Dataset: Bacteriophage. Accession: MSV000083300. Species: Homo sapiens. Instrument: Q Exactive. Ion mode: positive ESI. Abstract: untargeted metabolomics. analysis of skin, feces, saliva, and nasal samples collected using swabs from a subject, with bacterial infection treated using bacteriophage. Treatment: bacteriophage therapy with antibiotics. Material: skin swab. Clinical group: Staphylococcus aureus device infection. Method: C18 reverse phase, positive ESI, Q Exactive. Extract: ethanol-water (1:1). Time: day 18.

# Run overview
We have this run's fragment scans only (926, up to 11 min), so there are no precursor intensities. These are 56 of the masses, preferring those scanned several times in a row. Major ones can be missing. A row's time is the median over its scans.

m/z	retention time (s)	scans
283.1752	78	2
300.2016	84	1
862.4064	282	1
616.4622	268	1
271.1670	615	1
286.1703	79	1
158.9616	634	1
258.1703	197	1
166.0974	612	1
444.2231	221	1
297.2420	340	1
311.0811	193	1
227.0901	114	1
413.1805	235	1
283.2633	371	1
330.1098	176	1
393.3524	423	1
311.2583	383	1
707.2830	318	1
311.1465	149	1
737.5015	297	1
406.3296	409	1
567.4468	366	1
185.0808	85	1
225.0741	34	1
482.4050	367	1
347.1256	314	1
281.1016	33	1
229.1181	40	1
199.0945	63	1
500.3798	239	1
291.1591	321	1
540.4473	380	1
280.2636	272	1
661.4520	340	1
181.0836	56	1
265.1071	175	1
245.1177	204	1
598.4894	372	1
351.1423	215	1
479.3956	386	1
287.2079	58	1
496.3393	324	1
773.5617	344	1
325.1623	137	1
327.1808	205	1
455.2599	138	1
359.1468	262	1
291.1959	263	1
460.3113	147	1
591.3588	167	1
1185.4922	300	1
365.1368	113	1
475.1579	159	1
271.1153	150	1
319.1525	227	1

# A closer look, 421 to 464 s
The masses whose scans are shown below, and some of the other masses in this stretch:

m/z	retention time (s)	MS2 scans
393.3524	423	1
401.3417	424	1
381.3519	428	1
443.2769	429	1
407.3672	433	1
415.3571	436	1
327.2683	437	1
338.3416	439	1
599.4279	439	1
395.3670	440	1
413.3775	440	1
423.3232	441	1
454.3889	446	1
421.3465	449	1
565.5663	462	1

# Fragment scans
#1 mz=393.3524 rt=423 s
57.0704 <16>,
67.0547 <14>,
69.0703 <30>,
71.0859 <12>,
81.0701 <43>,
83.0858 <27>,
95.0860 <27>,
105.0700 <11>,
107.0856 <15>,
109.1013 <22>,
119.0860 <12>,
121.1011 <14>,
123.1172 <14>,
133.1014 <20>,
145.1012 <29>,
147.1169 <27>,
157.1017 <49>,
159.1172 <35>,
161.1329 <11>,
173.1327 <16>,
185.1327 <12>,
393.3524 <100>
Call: Tentative composition C29H45+. Another ion of the same compound would help confirm this.
Fragment ions: 57.0704 C4H9+; 67.0547 C5H7+; 69.0703 C5H9+; 71.0859 C5H11+; 81.0701 C6H9+; 83.0858 C6H11+; 95.0860 C7H11+; 105.0700 C8H9+; 107.0856 C8H11+; 109.1013 C8H13+; 119.0860 C9H11+; 121.1011 C9H13+; 123.1172 C9H15+; 133.1014 C10H13+; 145.1012 C11H13+; 147.1169 C11H15+; 157.1017 C12H13+; 159.1172 C12H15+; 161.1329 C12H17+; 173.1327 C13H17+; 185.1327 C14H17+; 393.3524 precursor

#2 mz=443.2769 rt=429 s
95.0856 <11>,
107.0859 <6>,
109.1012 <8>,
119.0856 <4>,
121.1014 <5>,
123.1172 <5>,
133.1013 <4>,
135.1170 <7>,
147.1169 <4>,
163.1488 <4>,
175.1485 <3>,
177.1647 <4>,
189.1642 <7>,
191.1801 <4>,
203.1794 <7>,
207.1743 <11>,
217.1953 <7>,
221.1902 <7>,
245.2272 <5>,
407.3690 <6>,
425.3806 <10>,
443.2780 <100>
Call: Tentative composition C25H40NaO5+.
Fragment ions: 95.0856 C7H11+; 107.0859 C8H11+; 109.1012 C8H13+; 119.0856 C9H11+; 121.1014 C9H13+; 123.1172 C9H15+; 133.1013 C10H13+; 135.1170 C10H15+; 147.1169 C11H15+; 163.1488 C12H19+; 175.1485 C13H19+; 177.1647 C13H21+; 189.1642 C14H21+; 191.1801 C14H23+; 203.1794 C15H23+; 207.1743 C14H23O+; 217.1953 C16H25+; 221.1902 C15H25O+; 245.2272 C18H29+; 443.2780 precursor

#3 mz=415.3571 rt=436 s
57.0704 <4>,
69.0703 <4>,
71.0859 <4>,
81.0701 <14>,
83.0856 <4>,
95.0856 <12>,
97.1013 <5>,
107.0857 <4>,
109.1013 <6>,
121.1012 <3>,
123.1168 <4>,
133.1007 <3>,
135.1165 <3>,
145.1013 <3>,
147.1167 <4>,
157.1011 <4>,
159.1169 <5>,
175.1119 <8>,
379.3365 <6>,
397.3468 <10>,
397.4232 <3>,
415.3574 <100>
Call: C28H47O2+; most likely C28H46O2 as [M+H]+. No structure assigned. Class: Steroids and steroid derivatives.
Ranked candidates for C28H46O2 [M+H]+: 7-Ketocampesterol, CC(C)C(C)CCC(C)C1CCC2C3C(=O)C=C4CC(O)CCC4(C)C3CCC12C, p=12%; CC(C)C(C)CCC(C)C1CCC2C3C(C=O)=C4CC(O)CCC4(C)C3CCC12C, p=10%; 5a-Campestan-3,6-dion, CC(C)C(C)CCC(C)C1CCC2C3CC(=O)C4CC(=O)CCC4(C)C3CCC12C, p=4%; CCC(CCCC1CCC2C3C(=O)C=C4CC(O)CCC4(C)C3CCC12C)C(C)C, p=4%; CC(CCCC(C)(C)C)C1CCC2C3C(=O)C=C4CC(O)CCC4(C)C3CCC12C, p=3%; something else, p=67%
Fragment ions: 57.0704 C4H9+; 69.0703 C5H9+; 71.0859 C5H11+; 81.0701 C6H9+; 83.0856 C6H11+; 95.0856 C7H11+; 97.1013 C7H13+; 107.0857 C8H11+; 109.1013 C8H13+; 121.1012 C9H13+; 123.1168 C9H15+; 133.1007 C10H13+; 135.1165 C10H15+; 145.1013 C11H13+; 147.1167 C11H15+; 157.1011 C12H13+; 159.1169 C12H15+; 175.1119 C12H15O+; 379.3365 C28H43+ (loss of 2 H2O); 397.3468 C28H45O+ (loss of H2O); 415.3574 precursor

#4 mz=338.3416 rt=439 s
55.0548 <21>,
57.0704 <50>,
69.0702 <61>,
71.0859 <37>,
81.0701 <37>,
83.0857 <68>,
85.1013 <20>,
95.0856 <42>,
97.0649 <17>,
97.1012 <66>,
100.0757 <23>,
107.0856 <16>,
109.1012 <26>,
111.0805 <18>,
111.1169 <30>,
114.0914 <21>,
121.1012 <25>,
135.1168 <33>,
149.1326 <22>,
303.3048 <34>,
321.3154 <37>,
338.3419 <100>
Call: C22H44NO+; most likely C22H43NO as [M+H]+. No structure assigned. Class: Fatty Acyls.
Fragment ions: 55.0548 C4H7+; 57.0704 C4H9+; 69.0702 C5H9+; 71.0859 C5H11+; 81.0701 C6H9+; 83.0857 C6H11+; 85.1013 C6H13+; 95.0856 C7H11+; 97.0649 C6H9O+; 97.1012 C7H13+; 100.0757 C5H10NO+; 107.0856 C8H11+; 109.1012 C8H13+; 111.0805 C7H11O+; 111.1169 C8H15+; 114.0914 C6H12NO+; 121.1012 C9H13+; 135.1168 C10H15+; 149.1326 C11H17+; 303.3048 C22H39+ (loss of H2O + NH3); 321.3154 C22H41O+ (loss of NH3); 338.3419 precursor

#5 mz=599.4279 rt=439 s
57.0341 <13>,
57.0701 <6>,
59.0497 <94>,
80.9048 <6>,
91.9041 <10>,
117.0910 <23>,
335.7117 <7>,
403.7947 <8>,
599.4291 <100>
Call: Tentative formulas, best first: C30H64O9P+ 0.47; C35H60NaO6+ 0.08. Small ions: 117.0910 C6H13O2+, 59.0497 C3H7O+, 57.0701 C4H9+, 57.0341 C3H5O+.

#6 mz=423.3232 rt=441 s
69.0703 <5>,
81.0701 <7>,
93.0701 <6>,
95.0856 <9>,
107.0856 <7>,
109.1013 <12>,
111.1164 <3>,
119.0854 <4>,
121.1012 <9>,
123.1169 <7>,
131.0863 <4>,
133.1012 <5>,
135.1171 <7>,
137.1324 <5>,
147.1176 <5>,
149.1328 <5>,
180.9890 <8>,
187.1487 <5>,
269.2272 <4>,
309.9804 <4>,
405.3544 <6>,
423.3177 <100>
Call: Small ions: 149.1328 C11H17+, 137.1324 C10H17+, 135.1171 C10H15+, 133.1012 C10H13+, 123.1169 C9H15+, 121.1012 C9H13+, 119.0854 C9H11+, 111.1164 C8H15+, 109.1013 C8H13+, 107.0856 C8H11+, 95.0856 C7H11+, 93.0701 C7H9+, 81.0701 C6H9+, 69.0703 C5H9+.

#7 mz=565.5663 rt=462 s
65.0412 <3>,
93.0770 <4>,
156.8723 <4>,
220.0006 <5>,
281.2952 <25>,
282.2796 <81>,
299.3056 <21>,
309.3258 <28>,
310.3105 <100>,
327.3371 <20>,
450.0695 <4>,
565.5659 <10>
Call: Likely N-[2-(hexadecanoylamino)ethyl]octadecanamide, CCCCCCCCCCCCCCCCCC(=O)NCCNC(=O)CCCCCCCCCCCCCCC or a close isomer (C36H72N2O2, [M+H]+). Class: Fatty Acyls.
Fragment ions: 281.2952 C18H37N2+; 282.2796 C18H36NO+; 299.3056 C18H39N2O+; 309.3258 C20H41N2+; 310.3105 C20H40NO+; 327.3371 C20H43N2O+; 565.5659 precursor

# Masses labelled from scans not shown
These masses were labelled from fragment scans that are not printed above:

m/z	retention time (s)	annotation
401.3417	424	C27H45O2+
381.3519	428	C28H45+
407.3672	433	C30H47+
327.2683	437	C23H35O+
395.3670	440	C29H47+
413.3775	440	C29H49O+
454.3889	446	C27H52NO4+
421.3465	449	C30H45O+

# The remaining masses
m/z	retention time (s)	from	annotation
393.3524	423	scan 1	tentatively C29H45+
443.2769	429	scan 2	tentatively C25H40NaO5+
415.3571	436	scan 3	probably C28H46O2 [M+H]+
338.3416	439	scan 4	probably C22H43NO [M+H]+
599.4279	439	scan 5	unlabelled
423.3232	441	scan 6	unlabelled
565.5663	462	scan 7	likely N-[2-(hexadecanoylamino)ethyl]octadecanamide or an isomer, C36H72N2O2 [M+H]+, usually a lab contaminant